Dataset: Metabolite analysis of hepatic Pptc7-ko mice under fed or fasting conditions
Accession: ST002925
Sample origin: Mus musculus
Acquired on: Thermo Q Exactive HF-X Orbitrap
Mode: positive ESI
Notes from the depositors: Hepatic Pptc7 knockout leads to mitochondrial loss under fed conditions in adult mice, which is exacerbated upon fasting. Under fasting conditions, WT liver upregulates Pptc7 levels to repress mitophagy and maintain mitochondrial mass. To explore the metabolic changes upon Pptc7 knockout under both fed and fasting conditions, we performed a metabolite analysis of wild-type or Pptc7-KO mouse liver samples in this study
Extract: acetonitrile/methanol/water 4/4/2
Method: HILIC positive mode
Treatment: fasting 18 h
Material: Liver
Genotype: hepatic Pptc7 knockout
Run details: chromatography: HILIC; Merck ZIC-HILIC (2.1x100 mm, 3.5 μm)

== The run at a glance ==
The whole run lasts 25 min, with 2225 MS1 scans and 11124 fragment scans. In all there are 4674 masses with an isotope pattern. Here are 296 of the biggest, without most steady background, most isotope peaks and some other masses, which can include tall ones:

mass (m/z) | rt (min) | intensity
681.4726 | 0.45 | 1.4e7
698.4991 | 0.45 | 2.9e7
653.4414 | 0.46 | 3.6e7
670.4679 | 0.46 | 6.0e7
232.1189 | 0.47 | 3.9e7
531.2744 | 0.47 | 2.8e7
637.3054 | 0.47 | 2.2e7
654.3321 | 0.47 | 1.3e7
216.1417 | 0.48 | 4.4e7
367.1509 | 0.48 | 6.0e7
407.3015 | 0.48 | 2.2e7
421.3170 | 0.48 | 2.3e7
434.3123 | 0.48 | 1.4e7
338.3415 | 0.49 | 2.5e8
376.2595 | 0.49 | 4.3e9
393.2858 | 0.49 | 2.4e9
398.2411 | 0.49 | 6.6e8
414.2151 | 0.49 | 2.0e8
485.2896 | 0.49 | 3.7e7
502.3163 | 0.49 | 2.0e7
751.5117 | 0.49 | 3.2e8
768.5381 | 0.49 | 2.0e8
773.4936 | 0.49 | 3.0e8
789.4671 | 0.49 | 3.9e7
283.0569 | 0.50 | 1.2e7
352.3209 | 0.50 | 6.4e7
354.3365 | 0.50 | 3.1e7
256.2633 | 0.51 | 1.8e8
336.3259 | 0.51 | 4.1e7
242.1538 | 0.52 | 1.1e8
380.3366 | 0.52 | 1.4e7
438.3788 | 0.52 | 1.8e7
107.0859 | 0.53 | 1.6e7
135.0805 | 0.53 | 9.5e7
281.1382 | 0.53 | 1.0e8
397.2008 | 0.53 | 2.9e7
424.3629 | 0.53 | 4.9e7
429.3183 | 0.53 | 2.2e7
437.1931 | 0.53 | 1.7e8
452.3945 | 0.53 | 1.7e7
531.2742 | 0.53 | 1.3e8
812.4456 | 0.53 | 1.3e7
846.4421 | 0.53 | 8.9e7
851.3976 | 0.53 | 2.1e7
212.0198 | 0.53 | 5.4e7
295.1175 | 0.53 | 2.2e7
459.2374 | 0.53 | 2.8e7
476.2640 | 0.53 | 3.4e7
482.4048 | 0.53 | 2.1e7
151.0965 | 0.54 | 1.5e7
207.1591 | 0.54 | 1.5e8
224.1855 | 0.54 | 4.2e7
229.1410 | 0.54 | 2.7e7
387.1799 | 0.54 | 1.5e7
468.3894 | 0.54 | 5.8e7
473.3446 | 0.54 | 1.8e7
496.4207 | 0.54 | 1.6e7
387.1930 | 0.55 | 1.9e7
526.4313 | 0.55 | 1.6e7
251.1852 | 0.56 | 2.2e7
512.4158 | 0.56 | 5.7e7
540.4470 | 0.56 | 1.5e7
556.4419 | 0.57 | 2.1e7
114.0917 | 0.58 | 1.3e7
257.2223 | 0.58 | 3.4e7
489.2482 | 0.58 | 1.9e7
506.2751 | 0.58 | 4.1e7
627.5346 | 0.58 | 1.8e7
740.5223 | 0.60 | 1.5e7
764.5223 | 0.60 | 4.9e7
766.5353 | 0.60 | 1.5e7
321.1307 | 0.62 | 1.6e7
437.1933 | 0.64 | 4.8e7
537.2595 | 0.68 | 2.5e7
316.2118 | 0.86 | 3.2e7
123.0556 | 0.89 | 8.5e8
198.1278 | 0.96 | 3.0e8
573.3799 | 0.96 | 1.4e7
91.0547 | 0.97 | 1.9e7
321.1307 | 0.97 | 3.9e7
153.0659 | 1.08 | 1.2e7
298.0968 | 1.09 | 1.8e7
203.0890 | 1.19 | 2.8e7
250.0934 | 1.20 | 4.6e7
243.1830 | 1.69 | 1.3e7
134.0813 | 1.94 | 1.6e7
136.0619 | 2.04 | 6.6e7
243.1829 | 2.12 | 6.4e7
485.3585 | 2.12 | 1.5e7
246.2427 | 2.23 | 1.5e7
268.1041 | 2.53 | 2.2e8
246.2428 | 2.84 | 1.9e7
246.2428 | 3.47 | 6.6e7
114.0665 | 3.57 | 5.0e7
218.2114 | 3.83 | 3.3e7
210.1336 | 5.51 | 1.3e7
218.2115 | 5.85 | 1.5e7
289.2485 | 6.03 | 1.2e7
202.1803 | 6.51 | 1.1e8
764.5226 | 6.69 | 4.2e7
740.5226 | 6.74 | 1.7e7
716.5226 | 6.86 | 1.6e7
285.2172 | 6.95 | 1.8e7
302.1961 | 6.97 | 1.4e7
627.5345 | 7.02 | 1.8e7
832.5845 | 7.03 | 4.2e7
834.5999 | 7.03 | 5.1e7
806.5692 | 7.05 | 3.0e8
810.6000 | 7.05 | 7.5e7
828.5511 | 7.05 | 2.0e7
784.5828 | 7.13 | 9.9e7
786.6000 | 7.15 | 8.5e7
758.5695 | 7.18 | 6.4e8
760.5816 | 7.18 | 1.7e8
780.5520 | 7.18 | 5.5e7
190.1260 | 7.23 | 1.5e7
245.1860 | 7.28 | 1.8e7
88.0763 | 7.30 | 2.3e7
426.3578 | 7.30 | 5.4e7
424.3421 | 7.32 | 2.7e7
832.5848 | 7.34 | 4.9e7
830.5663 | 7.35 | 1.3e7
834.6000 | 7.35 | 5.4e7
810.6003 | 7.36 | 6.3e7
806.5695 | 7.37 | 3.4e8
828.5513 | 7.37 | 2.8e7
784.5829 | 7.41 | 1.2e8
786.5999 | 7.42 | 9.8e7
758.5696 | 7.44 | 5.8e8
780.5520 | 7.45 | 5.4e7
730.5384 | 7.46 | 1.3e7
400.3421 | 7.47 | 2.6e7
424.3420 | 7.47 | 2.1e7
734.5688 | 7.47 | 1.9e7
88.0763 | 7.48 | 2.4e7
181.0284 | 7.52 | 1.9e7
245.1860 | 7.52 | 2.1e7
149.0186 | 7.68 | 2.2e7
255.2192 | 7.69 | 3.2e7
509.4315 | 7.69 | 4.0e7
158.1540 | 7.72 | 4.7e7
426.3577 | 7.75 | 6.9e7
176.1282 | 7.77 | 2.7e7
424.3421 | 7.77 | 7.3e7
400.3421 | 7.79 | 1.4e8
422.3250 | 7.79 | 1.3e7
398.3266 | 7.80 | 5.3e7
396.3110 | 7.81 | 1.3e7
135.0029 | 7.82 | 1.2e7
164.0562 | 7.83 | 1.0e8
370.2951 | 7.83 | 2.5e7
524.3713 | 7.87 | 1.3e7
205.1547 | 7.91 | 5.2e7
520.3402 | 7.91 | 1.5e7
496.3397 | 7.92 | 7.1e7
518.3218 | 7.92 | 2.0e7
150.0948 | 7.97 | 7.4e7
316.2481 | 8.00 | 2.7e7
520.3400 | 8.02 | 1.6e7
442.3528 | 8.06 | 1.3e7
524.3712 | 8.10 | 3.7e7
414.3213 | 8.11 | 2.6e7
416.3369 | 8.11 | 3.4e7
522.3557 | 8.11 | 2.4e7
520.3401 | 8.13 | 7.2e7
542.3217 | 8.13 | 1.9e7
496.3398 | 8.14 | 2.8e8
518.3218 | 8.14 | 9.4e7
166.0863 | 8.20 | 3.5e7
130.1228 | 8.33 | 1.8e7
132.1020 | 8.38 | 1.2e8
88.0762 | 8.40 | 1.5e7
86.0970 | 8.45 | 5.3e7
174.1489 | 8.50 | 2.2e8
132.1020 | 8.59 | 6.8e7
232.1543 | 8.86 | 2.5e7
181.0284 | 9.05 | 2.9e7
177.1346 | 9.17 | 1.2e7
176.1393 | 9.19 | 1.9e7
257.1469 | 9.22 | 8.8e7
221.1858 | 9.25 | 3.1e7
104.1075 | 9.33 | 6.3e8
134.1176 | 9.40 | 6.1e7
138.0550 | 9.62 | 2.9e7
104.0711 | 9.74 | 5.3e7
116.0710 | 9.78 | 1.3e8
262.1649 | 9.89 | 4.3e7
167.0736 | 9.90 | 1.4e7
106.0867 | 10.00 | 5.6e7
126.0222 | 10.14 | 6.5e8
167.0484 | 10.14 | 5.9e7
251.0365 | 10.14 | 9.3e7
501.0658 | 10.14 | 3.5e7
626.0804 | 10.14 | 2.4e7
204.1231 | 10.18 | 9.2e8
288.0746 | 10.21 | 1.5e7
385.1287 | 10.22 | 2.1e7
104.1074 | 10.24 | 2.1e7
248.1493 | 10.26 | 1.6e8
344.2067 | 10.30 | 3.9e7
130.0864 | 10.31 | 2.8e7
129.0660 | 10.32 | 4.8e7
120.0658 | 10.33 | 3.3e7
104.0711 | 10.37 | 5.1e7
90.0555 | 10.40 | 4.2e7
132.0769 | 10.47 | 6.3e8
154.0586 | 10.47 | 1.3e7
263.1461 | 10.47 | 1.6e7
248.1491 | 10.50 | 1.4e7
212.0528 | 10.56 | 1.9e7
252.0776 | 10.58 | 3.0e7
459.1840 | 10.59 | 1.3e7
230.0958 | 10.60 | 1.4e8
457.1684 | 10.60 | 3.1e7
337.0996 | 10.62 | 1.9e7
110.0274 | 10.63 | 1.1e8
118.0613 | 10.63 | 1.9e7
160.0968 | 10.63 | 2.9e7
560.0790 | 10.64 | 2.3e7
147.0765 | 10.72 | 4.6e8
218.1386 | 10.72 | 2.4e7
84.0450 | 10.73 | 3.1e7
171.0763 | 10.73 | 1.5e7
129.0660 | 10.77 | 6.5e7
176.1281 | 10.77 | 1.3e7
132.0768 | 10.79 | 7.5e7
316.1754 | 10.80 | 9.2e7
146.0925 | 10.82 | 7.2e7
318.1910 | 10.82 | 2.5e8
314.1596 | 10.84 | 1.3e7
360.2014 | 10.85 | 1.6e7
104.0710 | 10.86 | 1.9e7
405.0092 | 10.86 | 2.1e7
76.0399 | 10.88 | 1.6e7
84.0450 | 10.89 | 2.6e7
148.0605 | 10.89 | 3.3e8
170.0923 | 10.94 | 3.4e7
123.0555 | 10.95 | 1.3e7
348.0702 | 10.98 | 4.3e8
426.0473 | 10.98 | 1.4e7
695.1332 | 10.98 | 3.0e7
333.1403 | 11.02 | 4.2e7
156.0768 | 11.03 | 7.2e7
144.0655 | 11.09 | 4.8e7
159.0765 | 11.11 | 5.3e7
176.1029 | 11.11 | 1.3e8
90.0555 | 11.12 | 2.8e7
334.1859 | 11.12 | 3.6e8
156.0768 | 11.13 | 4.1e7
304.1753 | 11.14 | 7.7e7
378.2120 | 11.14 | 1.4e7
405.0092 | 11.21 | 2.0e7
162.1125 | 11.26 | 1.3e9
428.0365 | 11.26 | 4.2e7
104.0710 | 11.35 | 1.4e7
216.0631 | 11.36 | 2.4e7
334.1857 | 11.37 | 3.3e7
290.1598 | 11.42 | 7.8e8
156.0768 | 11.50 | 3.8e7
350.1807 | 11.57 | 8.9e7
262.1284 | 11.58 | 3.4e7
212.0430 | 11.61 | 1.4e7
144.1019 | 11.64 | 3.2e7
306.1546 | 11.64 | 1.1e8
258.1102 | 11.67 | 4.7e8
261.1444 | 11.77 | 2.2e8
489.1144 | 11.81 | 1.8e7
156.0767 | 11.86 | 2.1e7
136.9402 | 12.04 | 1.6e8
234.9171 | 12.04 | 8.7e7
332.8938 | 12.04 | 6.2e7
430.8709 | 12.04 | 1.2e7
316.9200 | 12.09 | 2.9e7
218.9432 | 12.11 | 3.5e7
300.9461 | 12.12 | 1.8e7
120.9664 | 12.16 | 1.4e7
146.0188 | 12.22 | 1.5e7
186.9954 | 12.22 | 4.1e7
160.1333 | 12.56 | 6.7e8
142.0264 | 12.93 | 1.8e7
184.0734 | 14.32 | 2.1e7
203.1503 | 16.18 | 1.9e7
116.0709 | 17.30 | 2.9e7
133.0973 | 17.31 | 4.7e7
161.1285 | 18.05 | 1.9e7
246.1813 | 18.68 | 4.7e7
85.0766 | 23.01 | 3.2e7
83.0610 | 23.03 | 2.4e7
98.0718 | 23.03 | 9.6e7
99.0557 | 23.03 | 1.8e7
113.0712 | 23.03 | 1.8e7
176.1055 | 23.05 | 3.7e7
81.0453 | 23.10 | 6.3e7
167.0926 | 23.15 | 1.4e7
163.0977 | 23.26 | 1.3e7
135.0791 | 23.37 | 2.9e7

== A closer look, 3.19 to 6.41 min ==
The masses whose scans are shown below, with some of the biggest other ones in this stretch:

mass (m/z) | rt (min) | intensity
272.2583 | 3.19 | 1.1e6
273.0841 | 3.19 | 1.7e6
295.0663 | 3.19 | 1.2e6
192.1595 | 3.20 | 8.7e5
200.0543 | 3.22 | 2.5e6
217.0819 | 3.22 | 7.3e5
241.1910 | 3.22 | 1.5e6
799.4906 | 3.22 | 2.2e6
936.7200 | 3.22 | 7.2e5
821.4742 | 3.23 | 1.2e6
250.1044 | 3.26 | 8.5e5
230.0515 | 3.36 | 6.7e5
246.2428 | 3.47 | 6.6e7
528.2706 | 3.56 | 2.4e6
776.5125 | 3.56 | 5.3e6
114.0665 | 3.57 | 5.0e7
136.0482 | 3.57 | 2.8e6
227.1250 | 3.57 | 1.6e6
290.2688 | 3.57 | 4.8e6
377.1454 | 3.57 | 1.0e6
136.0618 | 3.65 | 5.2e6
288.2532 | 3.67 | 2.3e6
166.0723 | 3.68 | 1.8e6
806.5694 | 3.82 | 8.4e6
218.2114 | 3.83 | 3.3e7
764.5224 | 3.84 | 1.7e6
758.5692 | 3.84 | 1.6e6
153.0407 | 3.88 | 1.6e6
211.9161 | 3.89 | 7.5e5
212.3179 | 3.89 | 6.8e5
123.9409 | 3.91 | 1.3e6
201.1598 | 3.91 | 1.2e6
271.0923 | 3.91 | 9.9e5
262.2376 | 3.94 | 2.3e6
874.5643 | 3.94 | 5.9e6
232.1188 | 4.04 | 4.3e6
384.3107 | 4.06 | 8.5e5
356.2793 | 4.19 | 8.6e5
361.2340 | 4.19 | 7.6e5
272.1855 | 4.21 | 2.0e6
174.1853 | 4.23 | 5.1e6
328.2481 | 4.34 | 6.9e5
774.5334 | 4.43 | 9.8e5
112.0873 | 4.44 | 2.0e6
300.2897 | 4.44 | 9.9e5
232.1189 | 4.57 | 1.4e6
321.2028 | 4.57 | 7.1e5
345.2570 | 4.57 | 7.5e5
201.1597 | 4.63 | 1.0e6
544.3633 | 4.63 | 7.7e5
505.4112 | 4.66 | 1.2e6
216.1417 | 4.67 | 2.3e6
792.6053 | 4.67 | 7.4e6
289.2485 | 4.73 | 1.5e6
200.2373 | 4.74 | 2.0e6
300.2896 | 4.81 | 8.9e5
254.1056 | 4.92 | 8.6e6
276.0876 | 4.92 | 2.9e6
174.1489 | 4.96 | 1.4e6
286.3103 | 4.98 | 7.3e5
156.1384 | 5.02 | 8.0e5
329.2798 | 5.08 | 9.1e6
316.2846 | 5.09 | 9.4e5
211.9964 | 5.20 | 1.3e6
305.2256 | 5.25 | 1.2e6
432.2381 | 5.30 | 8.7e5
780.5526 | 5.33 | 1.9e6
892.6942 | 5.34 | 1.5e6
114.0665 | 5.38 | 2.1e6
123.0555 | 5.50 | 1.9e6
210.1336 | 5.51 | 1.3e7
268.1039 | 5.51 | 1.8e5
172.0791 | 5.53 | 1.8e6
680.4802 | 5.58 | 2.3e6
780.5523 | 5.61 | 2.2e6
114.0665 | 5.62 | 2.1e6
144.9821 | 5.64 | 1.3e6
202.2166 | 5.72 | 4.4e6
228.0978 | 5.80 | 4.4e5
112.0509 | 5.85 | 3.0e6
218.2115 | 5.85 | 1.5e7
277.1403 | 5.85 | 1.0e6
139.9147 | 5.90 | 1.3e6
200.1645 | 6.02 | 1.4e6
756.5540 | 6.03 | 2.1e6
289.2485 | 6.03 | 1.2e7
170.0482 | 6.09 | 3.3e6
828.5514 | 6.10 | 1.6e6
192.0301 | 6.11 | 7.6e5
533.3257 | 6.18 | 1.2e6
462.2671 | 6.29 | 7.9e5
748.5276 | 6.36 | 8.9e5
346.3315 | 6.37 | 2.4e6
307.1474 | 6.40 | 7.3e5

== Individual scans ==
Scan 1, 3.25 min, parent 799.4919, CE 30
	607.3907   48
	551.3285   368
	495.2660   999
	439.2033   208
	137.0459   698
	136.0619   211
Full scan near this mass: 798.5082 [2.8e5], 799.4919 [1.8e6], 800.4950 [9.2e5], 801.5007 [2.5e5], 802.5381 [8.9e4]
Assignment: Fragments with one fitting formula: 137.0459 C5H5N4O+, 136.0619 C5H6N5+. Commonly read as 136.0619 (protonated adenine), though other structures fit.

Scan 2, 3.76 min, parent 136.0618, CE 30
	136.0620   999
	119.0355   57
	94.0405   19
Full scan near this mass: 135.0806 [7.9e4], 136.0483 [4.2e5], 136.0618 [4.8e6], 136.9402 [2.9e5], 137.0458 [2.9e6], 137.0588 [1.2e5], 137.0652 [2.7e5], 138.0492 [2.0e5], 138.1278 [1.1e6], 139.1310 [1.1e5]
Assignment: Ion formula C5H6N5+; adduct and structure open. Possibly formed in the source. (p = 1.00)

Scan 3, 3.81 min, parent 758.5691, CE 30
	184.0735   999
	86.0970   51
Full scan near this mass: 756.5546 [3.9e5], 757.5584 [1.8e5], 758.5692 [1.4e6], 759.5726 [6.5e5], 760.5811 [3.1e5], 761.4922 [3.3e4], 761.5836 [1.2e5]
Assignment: [M+H]+ of PC 34:2, C42H80NO8P. (p = 0.99)

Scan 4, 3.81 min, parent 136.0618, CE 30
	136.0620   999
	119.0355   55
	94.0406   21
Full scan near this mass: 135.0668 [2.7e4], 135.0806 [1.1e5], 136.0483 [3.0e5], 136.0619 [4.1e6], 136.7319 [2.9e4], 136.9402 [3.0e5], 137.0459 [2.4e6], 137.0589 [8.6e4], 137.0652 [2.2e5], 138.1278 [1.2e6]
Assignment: Ion formula C5H6N5+; adduct and structure open. Possibly formed in the source. (p = 1.00)

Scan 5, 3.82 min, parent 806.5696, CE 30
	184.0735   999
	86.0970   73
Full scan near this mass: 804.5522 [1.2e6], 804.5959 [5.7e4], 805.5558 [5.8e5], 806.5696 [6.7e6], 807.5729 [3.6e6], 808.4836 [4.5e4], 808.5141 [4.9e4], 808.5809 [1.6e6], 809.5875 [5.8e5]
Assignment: [M+H]+ of PC 38:6, C46H80NO8P. (p = 0.98)

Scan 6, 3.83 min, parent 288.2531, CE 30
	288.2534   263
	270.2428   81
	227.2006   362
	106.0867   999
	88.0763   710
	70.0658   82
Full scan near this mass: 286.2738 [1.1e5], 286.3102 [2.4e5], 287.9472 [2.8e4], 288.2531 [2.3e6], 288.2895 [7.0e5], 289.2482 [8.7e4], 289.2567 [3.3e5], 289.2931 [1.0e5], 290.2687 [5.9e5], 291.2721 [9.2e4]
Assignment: Level 2: Lauryl diethanolamide | C16H33NO3 | [M+H]+ | CCCCCCCCCCCC(=O)N(CCO)CCO Chain isomers are possible.

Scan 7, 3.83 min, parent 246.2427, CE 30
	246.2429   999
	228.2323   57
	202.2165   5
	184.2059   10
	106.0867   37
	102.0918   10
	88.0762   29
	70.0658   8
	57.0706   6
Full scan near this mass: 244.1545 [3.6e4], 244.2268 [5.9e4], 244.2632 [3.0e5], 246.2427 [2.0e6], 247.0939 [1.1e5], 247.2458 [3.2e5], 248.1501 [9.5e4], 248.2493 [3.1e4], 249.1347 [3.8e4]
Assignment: Ion formula C14H32NO2+; adduct and structure open. (p = 1.00)

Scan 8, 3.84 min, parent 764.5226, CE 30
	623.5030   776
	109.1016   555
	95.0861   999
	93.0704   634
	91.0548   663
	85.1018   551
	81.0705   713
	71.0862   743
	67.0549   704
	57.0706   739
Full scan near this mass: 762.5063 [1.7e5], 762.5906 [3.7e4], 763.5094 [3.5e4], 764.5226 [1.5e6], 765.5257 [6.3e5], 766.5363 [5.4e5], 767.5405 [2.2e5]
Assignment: phosphatidylethanolamine; PE 38:6; C43H74NO8P; [M+H]+.

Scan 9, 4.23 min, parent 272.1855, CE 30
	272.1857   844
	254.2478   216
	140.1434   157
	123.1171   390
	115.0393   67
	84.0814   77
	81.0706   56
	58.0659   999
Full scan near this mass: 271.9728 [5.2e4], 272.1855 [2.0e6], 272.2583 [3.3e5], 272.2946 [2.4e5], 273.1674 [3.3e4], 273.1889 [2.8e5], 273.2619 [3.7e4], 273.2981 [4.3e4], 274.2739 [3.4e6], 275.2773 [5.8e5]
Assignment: Likely formula C14H25NO4 ([M+H]+, ion C14H26NO4+). (p = 0.97). Class: Fatty Acyls.
Structure candidates for C14H25NO4 [M+H]+, most likely first:
0.25 COC(=O)CCC(=O)OC1CC(C)(C)NC(C)(C)C1
0.23 CC1(C)CC(OC(=O)CCCC(=O)O)CC(C)(C)N1
0.04 CC(CC(=O)OC1CC(C)(C)NC(C)(C)C1)C(=O)O
0.48 not listed

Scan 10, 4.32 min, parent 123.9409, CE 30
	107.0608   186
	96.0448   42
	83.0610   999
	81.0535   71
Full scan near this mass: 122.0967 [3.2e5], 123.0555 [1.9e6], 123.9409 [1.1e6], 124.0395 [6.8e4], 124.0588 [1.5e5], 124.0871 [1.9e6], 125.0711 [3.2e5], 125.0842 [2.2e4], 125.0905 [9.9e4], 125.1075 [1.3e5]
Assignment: No annotation. The spectrum may be mixed.

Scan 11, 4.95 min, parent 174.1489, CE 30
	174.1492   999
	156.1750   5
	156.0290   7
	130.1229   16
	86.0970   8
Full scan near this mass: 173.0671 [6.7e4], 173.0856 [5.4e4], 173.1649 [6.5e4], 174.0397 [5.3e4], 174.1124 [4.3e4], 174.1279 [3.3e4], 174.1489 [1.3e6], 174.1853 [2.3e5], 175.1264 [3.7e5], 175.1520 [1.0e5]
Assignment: Ion formula C9H20NO2+; adduct and structure open. (p = 0.99)

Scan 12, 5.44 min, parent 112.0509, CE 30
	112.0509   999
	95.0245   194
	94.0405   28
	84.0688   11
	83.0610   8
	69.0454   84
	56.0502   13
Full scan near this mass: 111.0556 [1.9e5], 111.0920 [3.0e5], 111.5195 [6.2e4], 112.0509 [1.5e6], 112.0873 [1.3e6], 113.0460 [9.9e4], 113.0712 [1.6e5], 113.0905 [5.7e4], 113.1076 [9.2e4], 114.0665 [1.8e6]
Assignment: Likely Cytosine, N=c1ccnc(O)[nH]1 (C4H5N3O, [M+H]+). (p = 0.89).
Structure candidates for C4H5N3O [M+H]+, most likely first:
0.89 Cytosine, N=c1ccnc(O)[nH]1
0.11 not listed

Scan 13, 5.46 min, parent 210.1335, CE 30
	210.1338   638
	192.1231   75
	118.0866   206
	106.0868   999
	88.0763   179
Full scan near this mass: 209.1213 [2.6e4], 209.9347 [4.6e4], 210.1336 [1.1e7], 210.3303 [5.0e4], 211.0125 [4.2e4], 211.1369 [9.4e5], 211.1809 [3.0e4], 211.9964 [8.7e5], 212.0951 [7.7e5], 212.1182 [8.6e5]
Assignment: [M+H]+ of C8H19NO5; best candidate, uncertain: bis-tris, OCCN(CCO)C(CO)(CO)CO. (p = 0.66).
Structure candidates for C8H19NO5 [M+H]+, most likely first:
0.66 bis-tris, OCCN(CCO)C(CO)(CO)CO
0.34 not listed

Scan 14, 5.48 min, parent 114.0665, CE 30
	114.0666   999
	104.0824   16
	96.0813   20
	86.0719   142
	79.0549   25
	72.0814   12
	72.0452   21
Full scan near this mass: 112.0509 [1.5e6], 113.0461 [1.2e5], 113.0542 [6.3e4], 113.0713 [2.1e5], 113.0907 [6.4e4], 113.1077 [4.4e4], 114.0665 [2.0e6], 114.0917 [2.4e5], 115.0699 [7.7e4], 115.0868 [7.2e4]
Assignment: [M+H]+ of C4H7N3O; a weak lead is Creatinine, CN1CC(=O)NC1=N or something close to it. (p = 0.54). Class: Carboxylic acids and derivatives.
Structure candidates, most likely first:
0.27 Creatinine, CN1CC(=O)NC1=N as [M+H]+
0.07 Creatine, CN(CC(=O)O)C(=N)N as [M+H-H2O]+
0.66 not listed

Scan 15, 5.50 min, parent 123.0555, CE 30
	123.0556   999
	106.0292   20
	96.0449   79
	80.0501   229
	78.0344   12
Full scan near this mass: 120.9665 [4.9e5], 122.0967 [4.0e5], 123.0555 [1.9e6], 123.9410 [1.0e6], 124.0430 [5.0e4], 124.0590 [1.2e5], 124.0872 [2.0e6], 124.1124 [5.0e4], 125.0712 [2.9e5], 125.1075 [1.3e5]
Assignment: Likely Nicotinamide, NC(=O)c1cccnc1 or a close isomer (C6H6N2O, [M+H]+). (p = 0.72).
Structure candidates for C6H6N2O [M+H]+, most likely first:
0.45 Nicotinamide, NC(=O)c1cccnc1
0.55 not listed

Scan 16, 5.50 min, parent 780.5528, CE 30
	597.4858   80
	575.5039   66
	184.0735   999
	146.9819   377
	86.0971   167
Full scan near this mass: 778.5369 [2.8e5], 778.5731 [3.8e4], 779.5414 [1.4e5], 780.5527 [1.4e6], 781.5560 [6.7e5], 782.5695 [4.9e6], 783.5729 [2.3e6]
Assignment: Best ion formula, uncertain: C42H80NNaO8P+. Another ion of the same compound would help confirm this. (p = 0.84)

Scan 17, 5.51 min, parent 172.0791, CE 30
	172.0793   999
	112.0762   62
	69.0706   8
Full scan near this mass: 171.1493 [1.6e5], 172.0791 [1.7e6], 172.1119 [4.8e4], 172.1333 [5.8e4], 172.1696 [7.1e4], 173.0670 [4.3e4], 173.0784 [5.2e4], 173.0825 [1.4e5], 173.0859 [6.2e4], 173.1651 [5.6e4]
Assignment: Ion formula C8H14NOS+; adduct and structure open. (p = 0.99)

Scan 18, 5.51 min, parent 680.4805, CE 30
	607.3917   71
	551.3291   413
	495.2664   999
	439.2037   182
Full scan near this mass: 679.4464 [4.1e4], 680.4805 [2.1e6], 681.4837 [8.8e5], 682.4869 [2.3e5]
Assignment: [M+NH4]+ of C42H63O4P; a weak lead is Tris(2,4-di-tert-butylphenyl)phosphate, CC(C)(C)c1ccc(OP(=O)(Oc2ccc(C(C)(C)C)cc2C(C)(C)C)Oc2ccc(C(C)(C)C)cc2C(C)(C)C)c(C(C)(C)C)c1 or something close to it. (p = 0.63).
Structure candidates for C42H63O4P [M+NH4]+, most likely first:
0.31 Tris(2,4-di-tert-butylphenyl)phosphate, CC(C)(C)c1ccc(OP(=O)(Oc2ccc(C(C)(C)C)cc2C(C)(C)C)Oc2ccc(C(C)(C)C)cc2C(C)(C)C)c(C(C)(C)C)c1
0.69 not listed

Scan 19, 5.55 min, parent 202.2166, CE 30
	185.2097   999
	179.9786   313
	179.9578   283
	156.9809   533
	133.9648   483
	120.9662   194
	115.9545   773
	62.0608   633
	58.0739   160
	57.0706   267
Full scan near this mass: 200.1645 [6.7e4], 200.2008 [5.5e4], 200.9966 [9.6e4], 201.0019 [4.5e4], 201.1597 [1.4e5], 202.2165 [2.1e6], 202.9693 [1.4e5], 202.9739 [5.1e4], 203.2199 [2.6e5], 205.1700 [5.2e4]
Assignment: Likely formula C12H27NO ([M+H]+, ion C12H28NO+). Some main peaks are unassigned, so the spectrum may be mixed.

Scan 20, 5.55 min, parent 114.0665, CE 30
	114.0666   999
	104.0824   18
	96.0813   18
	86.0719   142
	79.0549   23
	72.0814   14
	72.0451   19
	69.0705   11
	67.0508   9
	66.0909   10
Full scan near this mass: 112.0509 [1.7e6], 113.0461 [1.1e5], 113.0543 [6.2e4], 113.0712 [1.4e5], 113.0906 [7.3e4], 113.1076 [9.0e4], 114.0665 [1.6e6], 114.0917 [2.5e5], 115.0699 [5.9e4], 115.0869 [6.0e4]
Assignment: [M+H]+ of C4H7N3O; a weak lead is Creatinine, CN1CC(=O)NC1=N or something close to it. (p = 0.53). Class: Carboxylic acids and derivatives.
Structure candidates, most likely first:
0.27 Creatinine, CN1CC(=O)NC1=N as [M+H]+
0.07 Creatine, CN(CC(=O)O)C(=N)N as [M+H-H2O]+
0.66 not listed

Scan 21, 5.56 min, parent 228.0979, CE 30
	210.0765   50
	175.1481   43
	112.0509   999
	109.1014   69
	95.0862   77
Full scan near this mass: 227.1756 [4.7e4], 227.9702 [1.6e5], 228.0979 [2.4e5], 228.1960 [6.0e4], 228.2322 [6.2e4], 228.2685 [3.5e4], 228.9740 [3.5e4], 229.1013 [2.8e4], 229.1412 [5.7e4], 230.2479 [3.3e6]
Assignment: Likely Deoxycytidine, N=c1ccn(C2CC(O)C(CO)O2)c(O)n1 (C9H13N3O4, [M+H]+). (p = 0.79) The spectrum may be mixed.
Structure candidates for C9H13N3O4 [M+H]+, most likely first:
0.79 Deoxycytidine, N=c1ccn(C2CC(O)C(CO)O2)c(O)n1
0.21 not listed

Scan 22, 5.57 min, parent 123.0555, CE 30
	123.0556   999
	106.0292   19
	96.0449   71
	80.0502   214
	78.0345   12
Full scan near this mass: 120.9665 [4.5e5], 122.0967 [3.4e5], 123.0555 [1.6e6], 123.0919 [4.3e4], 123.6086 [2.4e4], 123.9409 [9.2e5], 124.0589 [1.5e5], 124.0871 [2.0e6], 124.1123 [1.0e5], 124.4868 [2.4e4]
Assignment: Likely Nicotinamide, NC(=O)c1cccnc1 or a close isomer (C6H6N2O, [M+H]+). (p = 0.73). Class: Pyridines and derivatives.
Structure candidates for C6H6N2O [M+H]+, most likely first:
0.45 Nicotinamide, NC(=O)c1cccnc1
0.55 not listed

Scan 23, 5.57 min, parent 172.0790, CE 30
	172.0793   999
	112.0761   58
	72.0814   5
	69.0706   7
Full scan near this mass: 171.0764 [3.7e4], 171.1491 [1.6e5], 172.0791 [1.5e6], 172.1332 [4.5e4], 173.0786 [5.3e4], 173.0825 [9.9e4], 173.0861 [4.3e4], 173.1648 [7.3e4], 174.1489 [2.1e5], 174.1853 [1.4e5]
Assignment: Likely formula C8H13NOS ([M+H]+, ion C8H14NOS+). (p = 0.85)

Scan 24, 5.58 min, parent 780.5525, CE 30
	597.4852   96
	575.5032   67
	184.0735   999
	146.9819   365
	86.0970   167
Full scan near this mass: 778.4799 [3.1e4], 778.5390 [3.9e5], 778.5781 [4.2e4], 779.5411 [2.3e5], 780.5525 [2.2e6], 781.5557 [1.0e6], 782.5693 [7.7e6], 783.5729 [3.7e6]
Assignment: Best ion formula, uncertain: C42H80NNaO8P+. Another ion of the same compound would help confirm this. (p = 0.89)

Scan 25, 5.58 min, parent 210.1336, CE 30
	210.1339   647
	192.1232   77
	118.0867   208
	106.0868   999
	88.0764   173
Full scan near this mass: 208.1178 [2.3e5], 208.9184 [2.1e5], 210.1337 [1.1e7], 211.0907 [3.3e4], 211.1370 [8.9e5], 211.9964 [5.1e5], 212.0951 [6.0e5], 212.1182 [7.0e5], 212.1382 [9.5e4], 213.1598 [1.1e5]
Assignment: [M+H]+ of C8H19NO5; best candidate, uncertain: bis-tris, OCCN(CCO)C(CO)(CO)CO. (p = 0.66).
Structure candidates for C8H19NO5 [M+H]+, most likely first:
0.66 bis-tris, OCCN(CCO)C(CO)(CO)CO
0.34 not listed

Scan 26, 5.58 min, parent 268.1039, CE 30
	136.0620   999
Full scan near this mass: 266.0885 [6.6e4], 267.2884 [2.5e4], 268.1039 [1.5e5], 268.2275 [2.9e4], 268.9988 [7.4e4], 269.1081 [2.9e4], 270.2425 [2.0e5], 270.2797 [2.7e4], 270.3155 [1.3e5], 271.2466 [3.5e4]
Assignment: [M+H]+ of C10H13N5O4; a weak lead is Adenosine, Nc1ncnc2c1ncn2C1OC(CO)C(O)C1O or something close to it. (p = 0.64).
Structure candidates for C10H13N5O4 [M+H]+, most likely first:
0.38 Adenosine, Nc1ncnc2c1ncn2C1OC(CO)C(O)C1O
0.62 not listed

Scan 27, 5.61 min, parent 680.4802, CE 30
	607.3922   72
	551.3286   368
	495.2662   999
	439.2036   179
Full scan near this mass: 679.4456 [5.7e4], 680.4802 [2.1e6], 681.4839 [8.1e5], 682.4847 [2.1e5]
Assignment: [M+NH4]+ of C42H63O4P; a weak lead is Tris(2,4-di-tert-butylphenyl)phosphate, CC(C)(C)c1ccc(OP(=O)(Oc2ccc(C(C)(C)C)cc2C(C)(C)C)Oc2ccc(C(C)(C)C)cc2C(C)(C)C)c(C(C)(C)C)c1 or something close to it. (p = 0.63).
Structure candidates for C42H63O4P [M+NH4]+, most likely first:
0.31 Tris(2,4-di-tert-butylphenyl)phosphate, CC(C)(C)c1ccc(OP(=O)(Oc2ccc(C(C)(C)C)cc2C(C)(C)C)Oc2ccc(C(C)(C)C)cc2C(C)(C)C)c(C(C)(C)C)c1
0.69 not listed

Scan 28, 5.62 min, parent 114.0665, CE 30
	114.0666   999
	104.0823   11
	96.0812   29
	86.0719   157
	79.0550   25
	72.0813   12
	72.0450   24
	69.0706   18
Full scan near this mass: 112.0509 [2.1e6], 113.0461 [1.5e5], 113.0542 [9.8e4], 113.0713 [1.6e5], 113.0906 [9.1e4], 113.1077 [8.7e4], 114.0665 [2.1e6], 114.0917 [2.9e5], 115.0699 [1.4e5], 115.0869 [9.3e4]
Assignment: [M+H]+ of C4H7N3O; a weak lead is Creatinine, CN1CC(=O)NC1=N or something close to it. (p = 0.54).
Structure candidates, most likely first:
0.27 Creatinine, CN1CC(=O)NC1=N as [M+H]+
0.07 Creatine, CN(CC(=O)O)C(=N)N as [M+H-H2O]+
0.66 not listed

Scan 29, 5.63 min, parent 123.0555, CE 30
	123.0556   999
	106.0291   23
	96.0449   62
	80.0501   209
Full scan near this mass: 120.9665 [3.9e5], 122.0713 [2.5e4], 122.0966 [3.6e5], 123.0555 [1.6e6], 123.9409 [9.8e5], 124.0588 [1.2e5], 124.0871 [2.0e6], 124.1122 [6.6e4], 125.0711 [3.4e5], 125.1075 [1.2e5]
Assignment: Likely Nicotinamide, NC(=O)c1cccnc1 or a close isomer (C6H6N2O, [M+H]+). (p = 0.76).
Structure candidates for C6H6N2O [M+H]+, most likely first:
0.46 Nicotinamide, NC(=O)c1cccnc1
0.54 not listed

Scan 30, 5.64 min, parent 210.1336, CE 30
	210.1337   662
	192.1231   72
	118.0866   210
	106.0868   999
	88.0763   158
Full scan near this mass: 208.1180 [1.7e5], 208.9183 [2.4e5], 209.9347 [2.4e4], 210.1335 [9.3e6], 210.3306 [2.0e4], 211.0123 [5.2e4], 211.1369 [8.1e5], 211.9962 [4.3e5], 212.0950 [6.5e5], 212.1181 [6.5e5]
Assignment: [M+H]+ of C8H19NO5; best candidate, uncertain: bis-tris, OCCN(CCO)C(CO)(CO)CO. (p = 0.66). Class: Organonitrogen compounds.
Structure candidates for C8H19NO5 [M+H]+, most likely first:
0.66 bis-tris, OCCN(CCO)C(CO)(CO)CO
0.34 not listed

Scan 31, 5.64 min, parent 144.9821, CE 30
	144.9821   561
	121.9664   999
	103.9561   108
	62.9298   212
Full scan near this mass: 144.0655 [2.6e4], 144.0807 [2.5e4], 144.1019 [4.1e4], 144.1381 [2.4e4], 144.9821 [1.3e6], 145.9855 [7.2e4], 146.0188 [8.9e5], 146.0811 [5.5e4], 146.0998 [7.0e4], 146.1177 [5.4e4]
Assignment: Likely inorganic or metal-containing ion. (p = 0.80)

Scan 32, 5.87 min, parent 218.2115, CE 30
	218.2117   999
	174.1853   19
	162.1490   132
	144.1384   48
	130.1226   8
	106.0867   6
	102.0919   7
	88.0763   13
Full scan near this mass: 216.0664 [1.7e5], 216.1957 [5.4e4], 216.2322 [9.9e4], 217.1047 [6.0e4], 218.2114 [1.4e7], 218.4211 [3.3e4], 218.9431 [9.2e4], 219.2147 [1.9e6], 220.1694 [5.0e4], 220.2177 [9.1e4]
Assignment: Ion formula C12H28NO2+; adduct and structure open. (p = 0.98)

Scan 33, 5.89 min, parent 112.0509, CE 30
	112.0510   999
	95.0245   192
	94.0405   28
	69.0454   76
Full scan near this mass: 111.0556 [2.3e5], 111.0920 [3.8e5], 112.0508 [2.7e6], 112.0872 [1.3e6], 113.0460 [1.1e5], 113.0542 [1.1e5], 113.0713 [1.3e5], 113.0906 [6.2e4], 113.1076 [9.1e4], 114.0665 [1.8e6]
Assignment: Ion formula C4H6N3O+; adduct and structure open. Possibly formed in the source. (p = 1.00)

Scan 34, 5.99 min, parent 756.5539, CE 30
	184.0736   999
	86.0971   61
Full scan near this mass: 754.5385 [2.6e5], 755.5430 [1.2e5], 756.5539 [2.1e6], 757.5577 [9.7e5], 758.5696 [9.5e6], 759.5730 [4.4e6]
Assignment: Likely formula C42H78NO8P ([M+H]+, ion C42H79NO8P+). (p = 0.93)

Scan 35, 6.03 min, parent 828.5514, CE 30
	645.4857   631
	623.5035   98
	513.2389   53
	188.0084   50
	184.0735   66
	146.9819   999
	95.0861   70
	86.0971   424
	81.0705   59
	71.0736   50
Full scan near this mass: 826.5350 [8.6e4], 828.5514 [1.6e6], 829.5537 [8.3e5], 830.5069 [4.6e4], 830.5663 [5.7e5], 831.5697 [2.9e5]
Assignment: Likely formula C46H80NO8P ([M+Na]+, ion C46H80NNaO8P+). (p = 0.88) Class: Glycerophospholipids.

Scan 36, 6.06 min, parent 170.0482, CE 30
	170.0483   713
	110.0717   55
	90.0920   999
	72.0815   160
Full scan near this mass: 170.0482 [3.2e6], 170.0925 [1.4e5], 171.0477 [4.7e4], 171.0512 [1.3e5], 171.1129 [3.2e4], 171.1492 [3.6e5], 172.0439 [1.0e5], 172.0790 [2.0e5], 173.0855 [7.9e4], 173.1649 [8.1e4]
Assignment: Likely formula C4H11NO4S ([M+H]+, ion C4H12NO4S+). (p = 0.98).
Structure candidates for C4H11NO4S [M+H]+, most likely first:
0.07 [2-(dimethylamino)ethoxy]sulfonic acid, CN(C)CCOS(=O)(=O)O
0.05 2-(ethylamino)ethyl hydrogen sulfate, CCNCCOS(=O)(=O)O
0.88 not listed

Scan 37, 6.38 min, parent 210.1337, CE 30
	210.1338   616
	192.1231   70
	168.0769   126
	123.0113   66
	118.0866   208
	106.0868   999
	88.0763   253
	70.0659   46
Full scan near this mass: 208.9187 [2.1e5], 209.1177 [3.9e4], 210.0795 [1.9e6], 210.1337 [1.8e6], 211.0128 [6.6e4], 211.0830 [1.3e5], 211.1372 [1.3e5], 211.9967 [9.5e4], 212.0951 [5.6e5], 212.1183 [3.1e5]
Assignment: Likely bis-tris, OCCN(CCO)C(CO)(CO)CO (C8H19NO5, [M+H]+). (p = 0.87) Class: Organonitrogen compounds. The spectrum may be mixed.
Structure candidates for C8H19NO5 [M+H]+, most likely first:
0.87 bis-tris, OCCN(CCO)C(CO)(CO)CO
0.13 not listed

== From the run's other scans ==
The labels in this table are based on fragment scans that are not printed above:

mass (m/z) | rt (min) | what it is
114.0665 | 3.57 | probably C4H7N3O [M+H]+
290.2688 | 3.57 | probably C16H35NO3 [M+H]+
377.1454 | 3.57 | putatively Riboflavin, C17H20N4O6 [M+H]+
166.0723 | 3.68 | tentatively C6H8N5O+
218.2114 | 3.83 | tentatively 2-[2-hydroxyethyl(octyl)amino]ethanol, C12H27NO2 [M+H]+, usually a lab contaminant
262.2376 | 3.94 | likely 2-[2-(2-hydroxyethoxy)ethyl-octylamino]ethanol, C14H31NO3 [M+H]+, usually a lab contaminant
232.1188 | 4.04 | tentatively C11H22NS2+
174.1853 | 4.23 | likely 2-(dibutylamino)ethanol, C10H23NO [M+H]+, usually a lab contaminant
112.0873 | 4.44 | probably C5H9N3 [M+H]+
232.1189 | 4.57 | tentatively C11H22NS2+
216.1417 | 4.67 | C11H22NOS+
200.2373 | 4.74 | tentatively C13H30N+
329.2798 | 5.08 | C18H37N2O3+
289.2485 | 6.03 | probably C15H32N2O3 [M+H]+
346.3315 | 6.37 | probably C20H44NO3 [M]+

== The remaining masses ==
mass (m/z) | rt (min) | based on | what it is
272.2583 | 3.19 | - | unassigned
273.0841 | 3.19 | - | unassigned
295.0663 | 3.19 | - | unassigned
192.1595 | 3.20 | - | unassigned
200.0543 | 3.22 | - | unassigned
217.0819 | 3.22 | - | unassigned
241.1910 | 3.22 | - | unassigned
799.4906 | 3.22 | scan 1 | unassigned
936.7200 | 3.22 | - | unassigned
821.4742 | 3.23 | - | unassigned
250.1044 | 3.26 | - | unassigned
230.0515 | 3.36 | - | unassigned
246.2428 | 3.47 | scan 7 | C14H32NO2+
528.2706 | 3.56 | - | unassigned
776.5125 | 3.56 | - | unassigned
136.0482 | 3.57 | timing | probably [M+Na]+ of the molecule that gives 114.0665 (C4H7N3O)
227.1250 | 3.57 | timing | probably [2M+H]+ of the molecule that gives 114.0665 (C4H7N3O)
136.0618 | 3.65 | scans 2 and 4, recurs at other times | C5H6N5+ (perhaps background, or a peak's tail)
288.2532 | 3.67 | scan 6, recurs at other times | putatively Lauryl diethanolamide or an isomer, C16H33NO3 [M+H]+, usually a lab contaminant (perhaps background, or a peak's tail)
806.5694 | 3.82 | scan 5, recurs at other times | PC 38:6, C46H80NO8P [M+H]+ (perhaps background, or a peak's tail)
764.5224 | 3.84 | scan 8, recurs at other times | PE 38:6, C43H74NO8P [M+H]+ (perhaps background, or a peak's tail)
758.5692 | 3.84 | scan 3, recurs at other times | PC 34:2, C42H80NO8P [M+H]+ (perhaps background, or a peak's tail)
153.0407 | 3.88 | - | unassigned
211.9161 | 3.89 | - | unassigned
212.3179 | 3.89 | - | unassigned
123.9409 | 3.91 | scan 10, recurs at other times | unassigned (perhaps background, or a peak's tail)
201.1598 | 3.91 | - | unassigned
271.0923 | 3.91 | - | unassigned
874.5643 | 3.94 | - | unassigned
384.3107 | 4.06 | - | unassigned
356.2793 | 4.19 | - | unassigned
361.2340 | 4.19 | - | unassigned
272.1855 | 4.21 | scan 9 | probably C14H25NO4 [M+H]+
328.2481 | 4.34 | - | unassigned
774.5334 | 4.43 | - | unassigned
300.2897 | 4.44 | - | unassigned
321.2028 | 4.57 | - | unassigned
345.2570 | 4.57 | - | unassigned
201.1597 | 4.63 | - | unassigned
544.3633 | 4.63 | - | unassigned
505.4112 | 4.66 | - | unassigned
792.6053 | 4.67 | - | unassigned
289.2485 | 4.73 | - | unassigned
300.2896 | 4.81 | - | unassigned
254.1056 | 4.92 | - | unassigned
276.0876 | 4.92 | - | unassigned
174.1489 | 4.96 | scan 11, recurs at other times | C9H20NO2+ (perhaps background, or a peak's tail)
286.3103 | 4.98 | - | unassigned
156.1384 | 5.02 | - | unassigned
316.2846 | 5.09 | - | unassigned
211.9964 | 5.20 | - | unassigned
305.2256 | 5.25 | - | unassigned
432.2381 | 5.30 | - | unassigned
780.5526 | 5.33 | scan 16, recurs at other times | tentatively C42H80NNaO8P+ (perhaps background, or a peak's tail)
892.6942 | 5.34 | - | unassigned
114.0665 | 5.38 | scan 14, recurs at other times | tentatively Creatinine or an isomer, C4H7N3O [M+H]+ (perhaps background, or a peak's tail)
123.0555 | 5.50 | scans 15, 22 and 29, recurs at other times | likely Nicotinamide or an isomer, C6H6N2O [M+H]+ (perhaps background, or a peak's tail)
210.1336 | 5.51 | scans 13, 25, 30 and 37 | likely bis-tris, C8H19NO5 [M+H]+ (the spectrum may be mixed), usually a lab contaminant
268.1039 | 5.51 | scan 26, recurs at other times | tentatively Adenosine or an isomer, C10H13N5O4 [M+H]+ (perhaps background, or a peak's tail)
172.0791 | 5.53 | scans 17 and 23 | probably C8H13NOS [M+H]+
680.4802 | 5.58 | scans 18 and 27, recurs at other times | tentatively Tris(2,4-di-tert-butylphenyl)phosphate or an isomer, C42H63O4P [M+NH4]+, usually a lab contaminant (perhaps background, or a peak's tail)
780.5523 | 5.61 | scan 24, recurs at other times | tentatively C42H80NNaO8P+ (perhaps background, or a peak's tail)
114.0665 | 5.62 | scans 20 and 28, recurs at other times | tentatively Creatinine or an isomer, C4H7N3O [M+H]+ (perhaps background, or a peak's tail)
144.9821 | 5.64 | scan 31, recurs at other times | probably an inorganic or metal-containing ion (perhaps background, or a peak's tail)
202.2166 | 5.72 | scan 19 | probably C12H27NO [M+H]+ (the spectrum may be mixed)
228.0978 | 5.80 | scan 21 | likely Deoxycytidine, C9H13N3O4 [M+H]+ (the spectrum may be mixed)
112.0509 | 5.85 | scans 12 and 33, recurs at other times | likely Cytosine, C4H5N3O [M+H]+ (perhaps background, or a peak's tail)
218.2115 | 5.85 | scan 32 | C12H28NO2+
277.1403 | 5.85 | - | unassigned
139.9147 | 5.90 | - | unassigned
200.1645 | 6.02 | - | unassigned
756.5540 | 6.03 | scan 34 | probably C42H78NO8P [M+H]+
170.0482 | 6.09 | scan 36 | probably C4H11NO4S [M+H]+
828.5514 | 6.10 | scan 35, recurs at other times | probably C46H80NO8P [M+Na]+ (perhaps background, or a peak's tail)
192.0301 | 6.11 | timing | probably [M+Na]+ of the molecule that gives 170.0482 (C4H11NO4S)
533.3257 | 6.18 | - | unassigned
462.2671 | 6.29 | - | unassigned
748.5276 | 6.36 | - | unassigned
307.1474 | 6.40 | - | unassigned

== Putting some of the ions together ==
- At 3.57 min, 3 masses probably come from one molecule, C4H7N3O: 114.0665 [M+H]+, 136.0482 [M+Na]+ and 227.1250 [2M+H]+.
- At 6.09 min, 2 masses probably come from one molecule, C4H11NO4S: 170.0482 [M+H]+ and 192.0301 [M+Na]+.